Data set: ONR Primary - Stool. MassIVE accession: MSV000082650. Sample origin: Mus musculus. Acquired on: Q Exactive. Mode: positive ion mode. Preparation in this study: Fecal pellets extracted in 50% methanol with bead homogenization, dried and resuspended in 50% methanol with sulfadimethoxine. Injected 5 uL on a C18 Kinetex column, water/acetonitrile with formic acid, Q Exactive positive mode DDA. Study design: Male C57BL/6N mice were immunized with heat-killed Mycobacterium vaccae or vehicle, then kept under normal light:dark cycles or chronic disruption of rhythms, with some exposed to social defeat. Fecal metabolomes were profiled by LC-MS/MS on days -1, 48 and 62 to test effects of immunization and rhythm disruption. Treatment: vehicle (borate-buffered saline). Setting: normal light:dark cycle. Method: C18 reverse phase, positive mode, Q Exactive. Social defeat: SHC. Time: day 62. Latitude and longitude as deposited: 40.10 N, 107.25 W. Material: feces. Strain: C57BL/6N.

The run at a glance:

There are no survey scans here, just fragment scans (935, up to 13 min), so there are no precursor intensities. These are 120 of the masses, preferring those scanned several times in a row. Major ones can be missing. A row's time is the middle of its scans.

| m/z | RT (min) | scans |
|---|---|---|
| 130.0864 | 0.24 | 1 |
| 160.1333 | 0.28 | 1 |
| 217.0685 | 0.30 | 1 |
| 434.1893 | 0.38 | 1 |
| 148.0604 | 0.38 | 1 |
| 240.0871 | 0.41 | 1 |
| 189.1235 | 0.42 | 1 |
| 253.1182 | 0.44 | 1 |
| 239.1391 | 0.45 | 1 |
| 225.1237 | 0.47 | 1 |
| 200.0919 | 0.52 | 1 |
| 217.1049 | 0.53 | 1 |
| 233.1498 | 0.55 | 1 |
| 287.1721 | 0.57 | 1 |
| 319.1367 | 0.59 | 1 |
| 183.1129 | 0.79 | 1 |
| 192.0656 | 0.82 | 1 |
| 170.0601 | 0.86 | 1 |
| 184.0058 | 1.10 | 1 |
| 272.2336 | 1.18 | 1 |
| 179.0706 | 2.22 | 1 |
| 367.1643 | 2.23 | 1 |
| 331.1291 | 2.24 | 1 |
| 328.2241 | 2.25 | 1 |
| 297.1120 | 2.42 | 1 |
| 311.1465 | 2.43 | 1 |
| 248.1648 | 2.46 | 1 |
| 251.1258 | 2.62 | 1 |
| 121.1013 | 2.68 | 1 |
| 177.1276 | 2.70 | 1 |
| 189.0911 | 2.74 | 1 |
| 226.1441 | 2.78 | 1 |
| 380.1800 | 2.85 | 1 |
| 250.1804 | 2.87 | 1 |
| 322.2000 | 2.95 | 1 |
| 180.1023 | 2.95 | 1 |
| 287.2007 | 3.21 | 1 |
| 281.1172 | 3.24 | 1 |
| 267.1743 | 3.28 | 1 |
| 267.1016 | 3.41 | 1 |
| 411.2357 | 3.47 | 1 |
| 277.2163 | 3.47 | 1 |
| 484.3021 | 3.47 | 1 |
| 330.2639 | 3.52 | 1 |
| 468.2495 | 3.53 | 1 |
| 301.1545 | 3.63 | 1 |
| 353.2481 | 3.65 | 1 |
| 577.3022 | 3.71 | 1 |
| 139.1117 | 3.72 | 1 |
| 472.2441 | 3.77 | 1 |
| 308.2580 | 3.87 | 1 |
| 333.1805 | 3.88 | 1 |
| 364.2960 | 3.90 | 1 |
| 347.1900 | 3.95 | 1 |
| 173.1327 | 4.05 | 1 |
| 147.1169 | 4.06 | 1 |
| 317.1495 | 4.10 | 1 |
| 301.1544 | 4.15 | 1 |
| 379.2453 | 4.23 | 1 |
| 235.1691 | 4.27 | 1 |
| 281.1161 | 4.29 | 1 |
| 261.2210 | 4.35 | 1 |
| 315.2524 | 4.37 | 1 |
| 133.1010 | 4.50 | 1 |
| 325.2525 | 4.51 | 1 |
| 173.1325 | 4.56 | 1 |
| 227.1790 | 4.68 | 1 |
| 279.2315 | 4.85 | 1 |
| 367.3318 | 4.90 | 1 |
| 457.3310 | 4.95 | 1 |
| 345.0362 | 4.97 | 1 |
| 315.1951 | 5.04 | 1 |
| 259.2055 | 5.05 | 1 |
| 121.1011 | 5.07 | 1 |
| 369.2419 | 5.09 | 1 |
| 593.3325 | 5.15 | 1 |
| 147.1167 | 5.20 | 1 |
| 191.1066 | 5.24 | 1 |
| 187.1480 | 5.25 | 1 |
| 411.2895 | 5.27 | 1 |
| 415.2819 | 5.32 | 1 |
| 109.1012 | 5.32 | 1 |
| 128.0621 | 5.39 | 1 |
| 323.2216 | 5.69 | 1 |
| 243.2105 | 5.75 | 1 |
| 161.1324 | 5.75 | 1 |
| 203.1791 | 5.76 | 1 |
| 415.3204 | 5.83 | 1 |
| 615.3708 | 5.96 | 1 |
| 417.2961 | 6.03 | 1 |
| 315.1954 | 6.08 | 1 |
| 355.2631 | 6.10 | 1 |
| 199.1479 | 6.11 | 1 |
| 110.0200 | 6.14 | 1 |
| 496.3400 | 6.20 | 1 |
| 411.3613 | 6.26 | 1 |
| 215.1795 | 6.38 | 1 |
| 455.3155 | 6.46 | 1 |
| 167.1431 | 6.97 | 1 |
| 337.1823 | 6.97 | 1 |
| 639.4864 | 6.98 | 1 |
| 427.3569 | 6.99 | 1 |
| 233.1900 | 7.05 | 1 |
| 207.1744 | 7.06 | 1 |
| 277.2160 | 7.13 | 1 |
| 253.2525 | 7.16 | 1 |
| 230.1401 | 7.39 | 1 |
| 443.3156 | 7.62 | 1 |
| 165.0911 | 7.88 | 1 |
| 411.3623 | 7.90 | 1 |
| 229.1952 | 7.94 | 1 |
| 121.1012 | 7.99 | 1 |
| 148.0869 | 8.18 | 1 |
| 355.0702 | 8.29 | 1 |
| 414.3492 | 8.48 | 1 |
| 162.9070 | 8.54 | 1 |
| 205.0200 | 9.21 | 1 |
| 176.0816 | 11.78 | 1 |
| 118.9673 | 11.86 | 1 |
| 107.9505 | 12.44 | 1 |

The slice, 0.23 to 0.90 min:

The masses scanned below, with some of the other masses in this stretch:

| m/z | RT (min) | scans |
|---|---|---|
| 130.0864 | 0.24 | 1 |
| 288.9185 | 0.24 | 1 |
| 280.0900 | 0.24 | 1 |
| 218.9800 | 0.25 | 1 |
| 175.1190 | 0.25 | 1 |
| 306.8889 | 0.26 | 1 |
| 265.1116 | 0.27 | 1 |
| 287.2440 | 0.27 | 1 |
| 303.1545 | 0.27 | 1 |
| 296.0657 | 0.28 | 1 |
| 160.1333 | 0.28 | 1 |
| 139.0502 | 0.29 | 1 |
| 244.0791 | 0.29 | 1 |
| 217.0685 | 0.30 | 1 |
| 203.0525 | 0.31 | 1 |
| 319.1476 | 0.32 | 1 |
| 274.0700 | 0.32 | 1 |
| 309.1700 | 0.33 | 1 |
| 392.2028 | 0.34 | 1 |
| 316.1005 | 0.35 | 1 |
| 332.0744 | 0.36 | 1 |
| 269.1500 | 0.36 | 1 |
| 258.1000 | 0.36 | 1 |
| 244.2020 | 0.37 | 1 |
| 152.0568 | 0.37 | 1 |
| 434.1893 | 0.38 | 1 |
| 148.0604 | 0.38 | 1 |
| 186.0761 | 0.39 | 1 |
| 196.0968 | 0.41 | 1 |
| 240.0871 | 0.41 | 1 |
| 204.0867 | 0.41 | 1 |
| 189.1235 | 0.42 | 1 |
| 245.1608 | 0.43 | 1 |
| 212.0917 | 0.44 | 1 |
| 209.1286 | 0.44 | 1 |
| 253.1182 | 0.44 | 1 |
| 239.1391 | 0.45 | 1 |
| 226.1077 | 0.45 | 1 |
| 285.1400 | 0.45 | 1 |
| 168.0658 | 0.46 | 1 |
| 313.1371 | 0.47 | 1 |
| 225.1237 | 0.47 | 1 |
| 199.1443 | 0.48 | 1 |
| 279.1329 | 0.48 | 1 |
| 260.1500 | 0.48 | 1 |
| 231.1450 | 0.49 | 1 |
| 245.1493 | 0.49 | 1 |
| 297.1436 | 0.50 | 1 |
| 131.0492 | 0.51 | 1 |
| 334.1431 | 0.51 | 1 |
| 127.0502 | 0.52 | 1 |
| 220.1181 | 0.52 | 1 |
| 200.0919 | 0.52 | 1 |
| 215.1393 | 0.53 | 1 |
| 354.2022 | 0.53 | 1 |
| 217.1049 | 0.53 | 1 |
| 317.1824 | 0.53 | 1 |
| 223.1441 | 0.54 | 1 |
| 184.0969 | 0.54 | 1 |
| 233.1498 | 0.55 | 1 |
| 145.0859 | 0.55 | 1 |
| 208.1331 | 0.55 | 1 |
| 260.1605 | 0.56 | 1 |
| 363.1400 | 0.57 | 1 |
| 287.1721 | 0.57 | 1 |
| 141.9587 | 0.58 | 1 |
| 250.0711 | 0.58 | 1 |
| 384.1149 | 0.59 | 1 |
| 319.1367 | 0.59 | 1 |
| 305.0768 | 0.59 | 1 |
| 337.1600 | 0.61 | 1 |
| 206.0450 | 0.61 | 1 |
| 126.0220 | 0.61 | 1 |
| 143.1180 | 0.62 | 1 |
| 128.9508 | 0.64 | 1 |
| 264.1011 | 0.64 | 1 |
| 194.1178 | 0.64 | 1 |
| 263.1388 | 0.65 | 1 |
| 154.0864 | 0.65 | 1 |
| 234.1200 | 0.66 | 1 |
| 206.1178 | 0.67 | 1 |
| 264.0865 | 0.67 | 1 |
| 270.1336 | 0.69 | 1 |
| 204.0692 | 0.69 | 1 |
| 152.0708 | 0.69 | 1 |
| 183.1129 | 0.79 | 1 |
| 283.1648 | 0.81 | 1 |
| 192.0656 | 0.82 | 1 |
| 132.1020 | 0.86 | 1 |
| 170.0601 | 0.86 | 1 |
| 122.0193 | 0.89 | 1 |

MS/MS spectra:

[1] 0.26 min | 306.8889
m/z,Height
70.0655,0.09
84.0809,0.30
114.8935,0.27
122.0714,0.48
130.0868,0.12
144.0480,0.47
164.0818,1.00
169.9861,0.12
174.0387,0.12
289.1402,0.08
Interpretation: Fragments with one fitting formula: 84.0809 C5H10N+, 70.0655 C4H8N+. Often a marker: 84.0809 (lysine or pipecolate immonium); isomers are possible. No formula scored well. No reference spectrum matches.

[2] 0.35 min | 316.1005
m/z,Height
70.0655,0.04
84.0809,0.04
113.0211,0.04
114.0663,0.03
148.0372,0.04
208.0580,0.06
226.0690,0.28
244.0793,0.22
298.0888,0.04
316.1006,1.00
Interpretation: Formula C11H19NO8, ion [M+Na]+. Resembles N-Acetylmuramic Acid (CC(=O)NC1C(O)OC(CO)C(O)C1OC(C)C(=O)O) but not peak for peak; possibly an isomer. (Organic oxygen compounds > Organooxygen compounds).
Annotated peaks: 316.1006 C11H19NNaO8+ (precursor); 298.0888 C11H17NNaO7+; 244.0793 C8H15NNaO6+; 226.0690 C8H13NNaO5+; 208.0580 C8H11NNaO4+; 148.0372 C6H7NNaO2+; 113.0211 C3H6NaO3+

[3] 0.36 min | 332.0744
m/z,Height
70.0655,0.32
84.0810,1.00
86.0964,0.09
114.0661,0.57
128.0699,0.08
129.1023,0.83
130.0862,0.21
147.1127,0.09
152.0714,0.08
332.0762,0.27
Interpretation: Elutes with scan 2, and the two masses fit one molecule, C11H19NO8, as [M+Na]+ there and [M+K]+ here. Without that clue: Fragments with one fitting formula: 152.0714 C8H10NO2+, 147.1127 C6H15N2O2+, 130.0862 C6H12NO2+, 129.1023 C6H13N2O+, 114.0661 C4H8N3O+, 86.0964 C5H12N+, 84.0810 C5H10N+, 70.0655 C4H8N+. Often a marker: 84.0810 (lysine or pipecolate immonium), 70.0655 (proline immonium); isomers are possible. Tentative formulas, best first: C10H15N5O6P+ 0.09. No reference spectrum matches.

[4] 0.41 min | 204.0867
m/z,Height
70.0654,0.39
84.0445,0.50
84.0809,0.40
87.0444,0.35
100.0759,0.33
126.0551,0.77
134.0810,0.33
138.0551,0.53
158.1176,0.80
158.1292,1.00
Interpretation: Composition C8H14NO5+; not identified further. (p = 1.00).
Annotated peaks: 138.0551 C7H8NO2+; 134.0810 C5H12NO3+; 126.0551 C6H8NO2+; 100.0759 C5H10NO+; 87.0444 C4H7O2+; 84.0809 C5H10N+; 84.0445 C4H6NO+; 70.0654 C4H8N+

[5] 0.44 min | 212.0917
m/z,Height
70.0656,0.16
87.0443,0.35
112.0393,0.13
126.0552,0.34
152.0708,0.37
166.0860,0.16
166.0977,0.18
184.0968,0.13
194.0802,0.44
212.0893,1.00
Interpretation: Mass differences fit H2O to 194.0802, CO to 184.0968, CH2O2 to 166.0860, C2H4O2 to 152.0708. Fragments with one fitting formula: 166.0977 C8H12N3O+, 152.0708 C8H10NO2+, 126.0552 C6H8NO2+, 112.0393 C5H6NO2+, 87.0443 C4H7O2+, 70.0656 C4H8N+. Often a marker: 70.0656 (proline immonium); isomers are possible. No formula scored well. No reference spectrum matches.

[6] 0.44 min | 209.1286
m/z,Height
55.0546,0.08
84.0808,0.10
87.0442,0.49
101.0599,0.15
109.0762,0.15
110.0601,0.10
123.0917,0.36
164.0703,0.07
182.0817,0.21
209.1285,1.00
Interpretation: Ion formula probably C11H17N2O2+. (p = 0.78).
Annotated peaks: 209.1285 C11H17N2O2+ (precursor); 164.0703 C9H10NO2+; 123.0917 C7H11N2+; 110.0601 C6H8NO+; 109.0762 C6H9N2+; 101.0599 C5H9O2+; 87.0442 C4H7O2+; 84.0808 C5H10N+; 55.0546 C4H7+

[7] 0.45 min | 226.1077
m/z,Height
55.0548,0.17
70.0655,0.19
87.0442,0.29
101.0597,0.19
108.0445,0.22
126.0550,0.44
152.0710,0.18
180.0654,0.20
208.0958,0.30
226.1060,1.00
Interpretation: Mass differences fit C2H6O to 180.0654. Fragments with one fitting formula: 152.0710 C8H10NO2+, 126.0550 C6H8NO2+, 108.0445 C6H6NO+, 101.0597 C5H9O2+, 87.0442 C4H7O2+, 70.0655 C4H8N+, 55.0548 C4H7+. Often a marker: 70.0655 (proline immonium); isomers are possible. No formula scored well. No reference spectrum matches.

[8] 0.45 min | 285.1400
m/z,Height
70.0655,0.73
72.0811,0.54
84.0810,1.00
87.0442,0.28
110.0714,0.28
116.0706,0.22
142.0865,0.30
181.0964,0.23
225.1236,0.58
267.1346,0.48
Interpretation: Fragments with one fitting formula: 142.0865 C7H12NO2+, 110.0714 C5H8N3+, 84.0810 C5H10N+, 72.0811 C4H10N+, 70.0655 C4H8N+. Often a marker: 110.0714 (histidine immonium), 84.0810 (lysine or pipecolate immonium), 70.0655 (proline immonium); isomers are possible. No formula scored well. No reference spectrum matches.

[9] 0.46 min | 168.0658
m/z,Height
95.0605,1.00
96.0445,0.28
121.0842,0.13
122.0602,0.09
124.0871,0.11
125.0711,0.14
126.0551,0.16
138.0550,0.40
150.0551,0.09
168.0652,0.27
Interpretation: Ion formula probably C8H10NO3+.

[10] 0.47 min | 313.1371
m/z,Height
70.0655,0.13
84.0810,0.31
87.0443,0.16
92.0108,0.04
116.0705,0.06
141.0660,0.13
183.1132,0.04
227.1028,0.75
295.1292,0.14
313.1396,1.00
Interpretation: Ion formula probably C14H21N2O6+. (p = 0.64).
Annotated peaks: 313.1396 C14H21N2O6+ (precursor); 295.1292 C14H19N2O5+; 227.1028 C10H15N2O4+; 183.1132 C9H15N2O2+; 141.0660 C6H9N2O2+; 116.0705 C5H10NO2+; 87.0443 C4H7O2+; 84.0810 C5H10N+; 70.0655 C4H8N+

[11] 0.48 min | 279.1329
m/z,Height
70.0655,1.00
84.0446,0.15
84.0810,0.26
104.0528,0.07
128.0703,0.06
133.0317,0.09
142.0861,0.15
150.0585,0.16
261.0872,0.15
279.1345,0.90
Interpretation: Tentatively prolyltyrosine, O=C(O)C(Cc1ccc(O)cc1)NC(=O)C1CCCN1 or a related isomer (C14H18N2O4, [M+H]+). (p = 0.64). Likely class: Carboxylic acids and derivatives.
Annotated peaks: 279.1345 C14H19N2O4+ (precursor); 142.0861 C7H12NO2+; 128.0703 C6H10NO2+; 84.0810 C5H10N+; 84.0446 C4H6NO+; 70.0655 C4H8N+

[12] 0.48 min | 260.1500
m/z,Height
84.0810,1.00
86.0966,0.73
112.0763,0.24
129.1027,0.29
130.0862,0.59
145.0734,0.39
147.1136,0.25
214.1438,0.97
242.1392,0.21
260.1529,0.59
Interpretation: Mass differences fit H2O to 242.1392, CH2O2 to 214.1438. Tentative formulas, best first: C12H22NO5+ 0.89. The first would be C12H21NO5 as [M+H]+. Assuming C12H22NO5+: assigned ions: 242.1392 C12H20NO4+, 214.1438 C11H20NO3+, 130.0862 C6H12NO2+, 112.0763 C6H10NO+, 86.0966 C5H12N+, 84.0810 C5H10N+. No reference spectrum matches.

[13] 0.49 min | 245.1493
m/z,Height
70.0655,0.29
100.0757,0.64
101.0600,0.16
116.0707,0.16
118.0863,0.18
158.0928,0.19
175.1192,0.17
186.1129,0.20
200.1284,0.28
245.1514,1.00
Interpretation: Mass differences fit CH3NO to 200.1284. Fragments with one fitting formula: 118.0863 C5H12NO2+, 116.0707 C5H10NO2+, 101.0600 C5H9O2+, 100.0757 C5H10NO+, 70.0655 C4H8N+. Often a marker: 70.0655 (proline immonium); isomers are possible. Tentative formulas, best first: C11H21N2O4+ 0.32. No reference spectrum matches. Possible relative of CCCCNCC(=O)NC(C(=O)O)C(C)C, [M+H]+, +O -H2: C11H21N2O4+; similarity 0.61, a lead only.

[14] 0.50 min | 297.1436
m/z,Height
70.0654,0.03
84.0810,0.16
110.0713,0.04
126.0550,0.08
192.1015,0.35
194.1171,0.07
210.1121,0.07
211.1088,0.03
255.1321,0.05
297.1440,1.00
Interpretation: Likely formula C14H20N2O5 ([M+H]+, ion C14H21N2O5+). (p = 0.85). Likely class: Carboxylic acids and derivatives. A better scan would help confirm this.
Annotated peaks: 297.1440 C14H21N2O5+ (precursor); 211.1088 C10H15N2O3+; 210.1121 C11H16NO3+; 194.1171 C11H16NO2+; 192.1015 C11H14NO2+; 126.0550 C6H8NO2+; 84.0810 C5H10N+; 70.0654 C4H8N+

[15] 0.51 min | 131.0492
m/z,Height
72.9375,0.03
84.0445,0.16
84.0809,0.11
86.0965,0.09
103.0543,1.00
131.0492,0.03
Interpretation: Mass differences fit CO to 103.0543. Fragments with one fitting formula: 103.0543 C8H7+, 84.0809 C5H10N+. No formula scored well. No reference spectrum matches.

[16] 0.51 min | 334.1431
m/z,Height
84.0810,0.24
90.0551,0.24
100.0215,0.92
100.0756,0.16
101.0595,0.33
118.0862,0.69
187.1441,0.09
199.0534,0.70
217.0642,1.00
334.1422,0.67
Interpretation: Tentative formulas, best first: C13H24N3O5S+ 0.84. The first would be C13H23N3O5S as [M+H]+. Assuming C13H24N3O5S+: peaks explained: 217.0642 C8H13N2O3S+, 199.0534 C8H11N2O2S+, 187.1441 C9H19N2O2+, 118.0862 C5H12NO2+, 101.0595 C5H9O2+, 100.0756 C5H10NO+, 100.0215 C4H6NS+, 90.0551 C3H8NO2+, 84.0810 C5H10N+. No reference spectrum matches.

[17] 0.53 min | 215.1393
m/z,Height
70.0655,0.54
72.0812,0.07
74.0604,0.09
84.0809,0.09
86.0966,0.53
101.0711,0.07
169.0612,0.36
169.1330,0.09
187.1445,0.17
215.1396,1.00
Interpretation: Likely formula C10H18N2O3 ([M+H]+, ion C10H19N2O3+). (p = 0.82).
Annotated peaks: 215.1396 C10H19N2O3+ (precursor); 187.1445 C9H19N2O2+; 169.1330 C9H17N2O+; 101.0711 C4H9N2O+; 86.0966 C5H12N+; 84.0809 C5H10N+; 74.0604 C3H8NO+; 72.0812 C4H10N+; 70.0655 C4H8N+
Ranked candidates for C10H18N2O3 [M+H]+: CC(C)CC1NC(=O)C(C(C)O)NC1=O, p=6%; H-Pro-Val-OH, CC(C)C(NC(=O)C1CCCN1)C(=O)O, p=4%; something else, p=90%

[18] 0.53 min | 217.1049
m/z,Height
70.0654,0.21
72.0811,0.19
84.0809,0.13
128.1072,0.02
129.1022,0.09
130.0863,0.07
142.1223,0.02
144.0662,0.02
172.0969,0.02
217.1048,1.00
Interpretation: Fragments with one fitting formula: 172.0969 C8H14NO3+, 144.0662 C6H10NO3+, 84.0809 C5H10N+, 72.0811 C4H10N+, 70.0654 C4H8N+. Often a marker: 84.0809 (lysine or pipecolate immonium), 70.0654 (proline immonium); isomers are possible. No formula scored well. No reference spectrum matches.

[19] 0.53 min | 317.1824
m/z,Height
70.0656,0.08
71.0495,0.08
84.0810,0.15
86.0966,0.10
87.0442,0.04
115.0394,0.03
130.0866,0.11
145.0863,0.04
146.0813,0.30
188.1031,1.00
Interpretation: Ion formula probably C13H25N4O5+. A better scan would help confirm this. (p = 0.62).
Annotated peaks: 188.1031 C7H14N3O3+; 146.0813 C6H12NO3+; 145.0863 C7H13O3+; 130.0866 C6H12NO2+; 86.0966 C5H12N+; 84.0810 C5H10N+; 71.0495 C4H7O+; 70.0656 C4H8N+

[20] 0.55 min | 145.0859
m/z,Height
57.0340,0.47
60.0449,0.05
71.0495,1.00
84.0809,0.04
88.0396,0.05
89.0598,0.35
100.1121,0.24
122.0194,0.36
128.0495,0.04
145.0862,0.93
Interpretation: Ion formula probably C7H13O3+. The call may need more than this one scan. (p = 0.84).
Annotated peaks: 145.0862 C7H13O3+ (precursor); 89.0598 C4H9O2+; 71.0495 C4H7O+; 57.0340 C3H5O+

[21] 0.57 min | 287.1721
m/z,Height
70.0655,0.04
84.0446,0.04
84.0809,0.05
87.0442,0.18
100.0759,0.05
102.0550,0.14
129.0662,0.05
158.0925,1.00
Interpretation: Fragments with one fitting formula: 158.0925 C6H12N3O2+, 129.0662 C5H9N2O2+, 102.0550 C4H8NO2+, 100.0759 C5H10NO+, 87.0442 C4H7O2+. Tentative formulas, best first: C12H23N4O4+ 0.15. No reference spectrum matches.

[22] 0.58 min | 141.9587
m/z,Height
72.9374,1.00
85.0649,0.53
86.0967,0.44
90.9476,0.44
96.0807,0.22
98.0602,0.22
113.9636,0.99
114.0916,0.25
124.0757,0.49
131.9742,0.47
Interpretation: Reads as iron adduct ion (FeC3H4NO2+). (p = 0.90)

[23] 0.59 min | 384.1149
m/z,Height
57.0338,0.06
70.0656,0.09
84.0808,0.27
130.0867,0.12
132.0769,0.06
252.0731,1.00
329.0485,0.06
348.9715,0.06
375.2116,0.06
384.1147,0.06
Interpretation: [M+H]+ of C14H17N5O8, probably S-N6-succinyladenosine, O=C(O)CC(Nc1ncnc2c1ncn2C1OC(CO)C(O)C1O)C(=O)O. (p = 0.77).
Annotated peaks: 384.1147 C14H18N5O8+ (precursor); 252.0731 C9H10N5O4+; 132.0769 C4H10N3O2+; 130.0867 C6H12NO2+; 84.0808 C5H10N+; 70.0656 C4H8N+; 57.0338 C3H5O+
Ranked candidates for C14H17N5O8 [M+H]+: S-N6-succinyladenosine, O=C(O)CC(Nc1ncnc2c1ncn2C1OC(CO)C(O)C1O)C(=O)O, p=77%; something else, p=23%

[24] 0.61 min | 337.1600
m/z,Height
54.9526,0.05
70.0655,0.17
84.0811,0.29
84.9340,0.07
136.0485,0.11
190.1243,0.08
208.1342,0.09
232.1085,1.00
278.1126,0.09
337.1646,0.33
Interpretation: Fragments with one fitting formula: 84.0811 C5H10N+, 70.0655 C4H8N+. Often a marker: 84.0811 (lysine or pipecolate immonium), 70.0655 (proline immonium); isomers are possible. No formula scored well. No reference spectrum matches.

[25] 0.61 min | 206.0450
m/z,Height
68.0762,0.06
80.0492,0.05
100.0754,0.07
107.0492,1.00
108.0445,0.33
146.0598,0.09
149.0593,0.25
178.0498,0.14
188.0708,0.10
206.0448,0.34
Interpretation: Ion formula probably C10H8NO4+. (p = 0.88).
Annotated peaks: 206.0448 C10H8NO4+ (precursor); 178.0498 C9H8NO3+; 108.0445 C6H6NO+; 107.0492 C7H7O+
Ranked candidates for C10H7NO4 [M+H]+: xanthurenic acid, O=C(O)c1cc(O)c2cccc(O)c2n1, p=42%; something else, p=58%

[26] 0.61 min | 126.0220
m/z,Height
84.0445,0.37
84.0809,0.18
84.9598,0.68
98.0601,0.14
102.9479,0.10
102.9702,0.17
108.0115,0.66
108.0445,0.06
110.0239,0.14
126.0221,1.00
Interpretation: [M+H]+ of C2H7NO3S: Taurine, NCCS(=O)(=O)O.

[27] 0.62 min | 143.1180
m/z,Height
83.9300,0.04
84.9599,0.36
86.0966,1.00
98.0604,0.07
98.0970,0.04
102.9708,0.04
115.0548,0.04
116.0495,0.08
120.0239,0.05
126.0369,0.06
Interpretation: Likely formula C7H14N2O ([M+H]+, ion C7H15N2O+). (p = 0.86). Likely class: Carboxylic acids and derivatives.
Annotated peaks: 98.0970 C6H12N+; 98.0604 C5H8NO+; 86.0966 C5H12N+

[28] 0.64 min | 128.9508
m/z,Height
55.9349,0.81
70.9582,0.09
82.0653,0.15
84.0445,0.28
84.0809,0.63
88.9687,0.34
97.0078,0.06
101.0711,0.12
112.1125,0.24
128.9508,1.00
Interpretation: Reads as inorganic or metal-containing ion. (p = 0.80)

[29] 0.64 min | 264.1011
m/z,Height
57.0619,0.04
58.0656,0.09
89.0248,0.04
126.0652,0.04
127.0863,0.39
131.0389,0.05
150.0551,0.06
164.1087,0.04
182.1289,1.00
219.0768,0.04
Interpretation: Tentative formulas, best first: C9H18N3O4S+ 0.60. The first would be C9H17N3O4S as [M+H]+. Assuming C9H18N3O4S+: fragments: 182.1289 C9H16N3O+, 150.0551 C8H8NO2+, 127.0863 C6H11N2O+, 58.0656 C3H8N+. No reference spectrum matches.

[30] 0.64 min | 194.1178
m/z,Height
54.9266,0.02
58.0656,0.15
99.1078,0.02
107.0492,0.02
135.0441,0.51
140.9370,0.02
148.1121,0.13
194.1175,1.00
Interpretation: [M]+ of C11H16NO2; best candidate, uncertain: (4-carboxyphenyl)methyl-trimethylazanium, C[N+](C)(C)Cc1ccc(C(=O)O)cc1. (p = 0.56).
Annotated peaks: 194.1175 C11H16NO2+ (precursor); 148.1121 C10H14N+; 135.0441 C8H7O2+; 58.0656 C3H8N+
Ranked candidates for C11H16NO2 [M]+: (4-carboxyphenyl)methyl-trimethylazanium, C[N+](C)(C)Cc1ccc(C(=O)O)cc1, p=56%; (3-carboxyphenyl)methyl-trimethylazanium, C[N+](C)(C)Cc1cccc(C(=O)O)c1, p=6%; something else, p=38%

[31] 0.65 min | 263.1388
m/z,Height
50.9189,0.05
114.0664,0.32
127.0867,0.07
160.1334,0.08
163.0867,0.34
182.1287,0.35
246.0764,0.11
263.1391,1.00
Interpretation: Ion formula probably C14H19N2O3+. Another ion of the same compound would help confirm this.

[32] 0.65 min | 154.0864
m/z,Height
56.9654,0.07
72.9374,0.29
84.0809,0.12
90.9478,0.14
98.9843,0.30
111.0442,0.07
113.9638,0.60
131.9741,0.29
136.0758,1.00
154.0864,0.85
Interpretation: Composition C8H12NO2+; not identified further.

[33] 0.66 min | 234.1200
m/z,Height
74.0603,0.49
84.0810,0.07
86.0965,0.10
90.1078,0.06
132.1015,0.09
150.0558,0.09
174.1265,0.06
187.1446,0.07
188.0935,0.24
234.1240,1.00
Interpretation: Fragments with one fitting formula: 86.0965 C5H12N+, 84.0810 C5H10N+, 74.0603 C3H8NO+. Often a marker: 86.0965 (leucine or isoleucine immonium); isomers are possible. No formula scored well. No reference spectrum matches.

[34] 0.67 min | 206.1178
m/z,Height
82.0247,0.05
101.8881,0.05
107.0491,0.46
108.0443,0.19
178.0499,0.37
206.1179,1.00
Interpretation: Ion formula probably C12H16NO2+. (p = 0.64).
Annotated peaks: 206.1179 C12H16NO2+ (precursor); 108.0443 C6H6NO+; 107.0491 C7H7O+
Ranked candidates for C12H15NO2 [M+H]+: N-cyclopropyl-3-(4-hydroxyphenyl)propanamide, O=C(CCc1ccc(O)cc1)NC1CC1, p=45%; something else, p=55%

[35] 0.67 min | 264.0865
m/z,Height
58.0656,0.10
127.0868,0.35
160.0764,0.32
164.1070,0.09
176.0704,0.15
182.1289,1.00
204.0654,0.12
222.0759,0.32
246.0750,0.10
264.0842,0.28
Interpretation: Mass differences fit C2H2O to 222.0759, C2H4O2 to 204.0654. Fragments with one fitting formula: 127.0868 C6H11N2O+, 58.0656 C3H8N+. No formula scored well. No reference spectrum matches.

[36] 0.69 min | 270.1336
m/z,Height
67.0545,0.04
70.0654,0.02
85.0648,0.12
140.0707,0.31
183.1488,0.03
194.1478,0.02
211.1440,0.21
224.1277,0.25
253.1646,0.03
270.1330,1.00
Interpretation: Likely formula C13H19NO5 ([M+H]+, ion C13H20NO5+). A better scan would help confirm this. (p = 0.86).
Annotated peaks: 270.1330 C13H20NO5+ (precursor); 224.1277 C12H18NO3+; 140.0707 C7H10NO2+; 85.0648 C5H9O+; 70.0654 C4H8N+; 67.0545 C5H7+

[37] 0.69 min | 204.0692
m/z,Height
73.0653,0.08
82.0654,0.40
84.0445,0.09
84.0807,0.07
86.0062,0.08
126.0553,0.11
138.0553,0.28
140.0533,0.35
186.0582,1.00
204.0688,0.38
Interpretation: Ion formula probably C8H14NO3S+. A better scan would help confirm this. (p = 0.89).
Annotated peaks: 204.0688 C8H14NO3S+ (precursor); 186.0582 C8H12NO2S+; 140.0533 C7H10NS+; 138.0553 C7H8NO2+; 126.0553 C6H8NO2+; 86.0062 C3H4NS+; 84.0807 C5H10N+; 84.0445 C4H6NO+; 82.0654 C5H8N+; 73.0653 C4H9O+

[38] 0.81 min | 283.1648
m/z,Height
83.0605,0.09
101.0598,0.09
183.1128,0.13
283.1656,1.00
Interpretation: Ion formula probably C14H23N2O4+. Another ion of the same compound would help confirm this. (p = 0.72).
Annotated peaks: 283.1656 C14H23N2O4+ (precursor); 183.1128 C9H15N2O2+; 101.0598 C5H9O2+; 83.0605 C4H7N2+

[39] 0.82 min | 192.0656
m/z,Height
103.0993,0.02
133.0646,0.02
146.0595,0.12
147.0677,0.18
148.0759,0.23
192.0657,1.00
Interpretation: Likely formula C10H9NO3 ([M+H]+, ion C10H10NO3+). (p = 0.89).
Annotated peaks: 192.0657 C10H10NO3+ (precursor); 148.0759 C9H10NO+; 147.0677 C9H9NO+•; 146.0595 C9H8NO+; 133.0646 C9H9O+

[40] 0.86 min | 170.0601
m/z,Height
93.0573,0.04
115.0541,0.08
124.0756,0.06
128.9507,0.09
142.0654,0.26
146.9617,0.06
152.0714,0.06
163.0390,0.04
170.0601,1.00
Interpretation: Composition C11H8NO+; not identified further.

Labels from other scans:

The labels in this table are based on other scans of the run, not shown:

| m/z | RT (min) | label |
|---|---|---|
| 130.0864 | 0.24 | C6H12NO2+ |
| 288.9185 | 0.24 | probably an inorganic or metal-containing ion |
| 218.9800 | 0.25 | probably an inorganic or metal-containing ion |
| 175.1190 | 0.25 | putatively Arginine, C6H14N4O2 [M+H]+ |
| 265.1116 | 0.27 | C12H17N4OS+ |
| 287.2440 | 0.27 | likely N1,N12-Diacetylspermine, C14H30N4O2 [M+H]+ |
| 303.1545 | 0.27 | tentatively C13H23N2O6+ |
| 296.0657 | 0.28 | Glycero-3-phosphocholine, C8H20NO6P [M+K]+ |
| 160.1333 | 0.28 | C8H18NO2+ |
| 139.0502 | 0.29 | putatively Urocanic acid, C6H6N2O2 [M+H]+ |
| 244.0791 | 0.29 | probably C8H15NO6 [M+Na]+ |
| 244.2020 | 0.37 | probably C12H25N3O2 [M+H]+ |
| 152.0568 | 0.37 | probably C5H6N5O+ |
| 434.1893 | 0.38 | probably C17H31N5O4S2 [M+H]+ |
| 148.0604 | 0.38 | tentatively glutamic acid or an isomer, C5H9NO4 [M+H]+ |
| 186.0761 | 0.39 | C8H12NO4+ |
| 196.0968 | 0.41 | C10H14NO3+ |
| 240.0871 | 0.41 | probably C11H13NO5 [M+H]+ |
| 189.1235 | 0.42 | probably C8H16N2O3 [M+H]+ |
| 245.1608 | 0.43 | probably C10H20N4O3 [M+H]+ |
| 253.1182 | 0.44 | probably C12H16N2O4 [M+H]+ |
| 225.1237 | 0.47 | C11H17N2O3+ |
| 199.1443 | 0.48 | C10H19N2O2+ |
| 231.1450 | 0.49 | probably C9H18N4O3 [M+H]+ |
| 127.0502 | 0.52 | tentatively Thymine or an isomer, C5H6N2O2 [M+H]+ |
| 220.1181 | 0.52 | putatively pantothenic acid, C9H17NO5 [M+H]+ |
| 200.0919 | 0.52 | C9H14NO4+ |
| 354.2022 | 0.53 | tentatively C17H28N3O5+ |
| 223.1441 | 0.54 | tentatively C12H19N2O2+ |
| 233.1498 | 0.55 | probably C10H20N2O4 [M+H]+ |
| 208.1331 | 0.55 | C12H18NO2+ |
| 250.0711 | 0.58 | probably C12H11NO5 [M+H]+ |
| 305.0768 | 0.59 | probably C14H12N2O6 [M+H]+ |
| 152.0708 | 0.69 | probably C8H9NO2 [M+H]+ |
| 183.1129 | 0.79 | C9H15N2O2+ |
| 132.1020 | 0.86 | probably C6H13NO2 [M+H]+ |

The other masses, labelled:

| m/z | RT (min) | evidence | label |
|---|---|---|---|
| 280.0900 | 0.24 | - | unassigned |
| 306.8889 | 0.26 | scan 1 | unassigned |
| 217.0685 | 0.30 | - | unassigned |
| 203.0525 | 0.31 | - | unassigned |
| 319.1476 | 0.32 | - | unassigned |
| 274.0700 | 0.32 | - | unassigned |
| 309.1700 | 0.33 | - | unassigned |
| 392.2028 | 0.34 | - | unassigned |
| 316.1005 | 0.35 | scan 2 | tentatively N-Acetylmuramic Acid or an isomer, C11H19NO8 [M+Na]+ |
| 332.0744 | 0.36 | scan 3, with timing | probably [M+K]+ of the molecule that gives 316.1005 (tentatively N-Acetylmuramic Acid or an isomer) |
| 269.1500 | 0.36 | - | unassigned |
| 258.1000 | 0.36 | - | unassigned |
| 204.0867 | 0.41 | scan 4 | C8H14NO5+ |
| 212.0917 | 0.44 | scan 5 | unassigned |
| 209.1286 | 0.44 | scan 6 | tentatively C11H17N2O2+ |
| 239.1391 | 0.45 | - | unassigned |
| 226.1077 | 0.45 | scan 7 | unassigned |
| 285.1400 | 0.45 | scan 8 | unassigned |
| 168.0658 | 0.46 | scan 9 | tentatively C8H10NO3+ |
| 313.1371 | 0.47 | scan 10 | tentatively C14H21N2O6+ |
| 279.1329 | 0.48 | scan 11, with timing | tentatively prolyltyrosine or an isomer, C14H18N2O4 [M+H]+, though it may just be [M+H-H2O]+ of the molecule that gives 297.1436 (C14H20N2O5) |
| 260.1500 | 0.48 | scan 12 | unassigned |
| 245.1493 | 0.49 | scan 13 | unassigned |
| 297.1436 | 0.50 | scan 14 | probably C14H20N2O5 [M+H]+ |
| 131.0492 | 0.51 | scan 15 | unassigned |
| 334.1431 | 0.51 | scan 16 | unassigned |
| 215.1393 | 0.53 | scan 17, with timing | probably [M+H-H2O]+ of the molecule that gives 233.1498 (C10H20N2O4) |
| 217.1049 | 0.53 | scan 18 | unassigned |
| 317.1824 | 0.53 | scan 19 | tentatively C13H25N4O5+ |
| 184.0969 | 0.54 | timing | probably [M+H-2H2O]+ of the molecule that gives 220.1181 (putatively pantothenic acid) |
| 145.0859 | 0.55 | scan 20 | tentatively C7H13O3+ |
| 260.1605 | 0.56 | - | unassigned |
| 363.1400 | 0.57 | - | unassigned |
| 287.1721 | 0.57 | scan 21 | unassigned |
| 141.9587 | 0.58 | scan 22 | probably an iron adduct ion |
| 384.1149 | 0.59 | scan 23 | likely S-N6-succinyladenosine, C14H17N5O8 [M+H]+ |
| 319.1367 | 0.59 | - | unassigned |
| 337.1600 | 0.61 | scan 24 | unassigned |
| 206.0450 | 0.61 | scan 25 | tentatively C10H8NO4+ |
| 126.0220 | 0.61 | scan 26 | likely Taurine, C2H7NO3S [M+H]+ |
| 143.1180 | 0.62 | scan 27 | probably C7H14N2O [M+H]+ |
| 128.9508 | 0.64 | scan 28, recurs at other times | probably an inorganic or metal-containing ion (perhaps background, or a peak's tail) |
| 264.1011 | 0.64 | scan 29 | unassigned |
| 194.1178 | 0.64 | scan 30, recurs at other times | tentatively (4-carboxyphenyl)methyl-trimethylazanium, C11H16NO2 [M]+, usually a lab contaminant (perhaps background, or a peak's tail) |
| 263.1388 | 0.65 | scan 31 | tentatively C14H19N2O3+ |
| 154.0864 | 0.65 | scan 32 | probably C8H12NO2+ |
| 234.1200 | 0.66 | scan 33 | unassigned |
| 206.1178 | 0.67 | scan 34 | tentatively C12H16NO2+ |
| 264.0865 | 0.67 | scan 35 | unassigned |
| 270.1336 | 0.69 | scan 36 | probably C13H19NO5 [M+H]+ |
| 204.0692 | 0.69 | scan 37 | tentatively C8H14NO3S+ |
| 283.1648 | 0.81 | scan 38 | tentatively C14H23N2O4+ |
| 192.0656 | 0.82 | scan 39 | probably C10H9NO3 [M+H]+ |
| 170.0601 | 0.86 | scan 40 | probably C11H8NO+ |
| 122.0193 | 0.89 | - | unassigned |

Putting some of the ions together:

- At 0.35 min, 2 masses probably come from one molecule, tentatively N-Acetylmuramic Acid or an isomer (C11H19NO8): 316.1005 [M+Na]+ and 332.0744 [M+K]+.
- At 0.52 min, 2 masses probably come from one molecule, putatively pantothenic acid (C9H17NO5): 220.1181 [M+H]+ and 184.0969 [M+H-2H2O]+.
- At 0.55 min, 2 masses probably come from one molecule, C10H20N2O4: 233.1498 [M+H]+ and 215.1393 [M+H-H2O]+.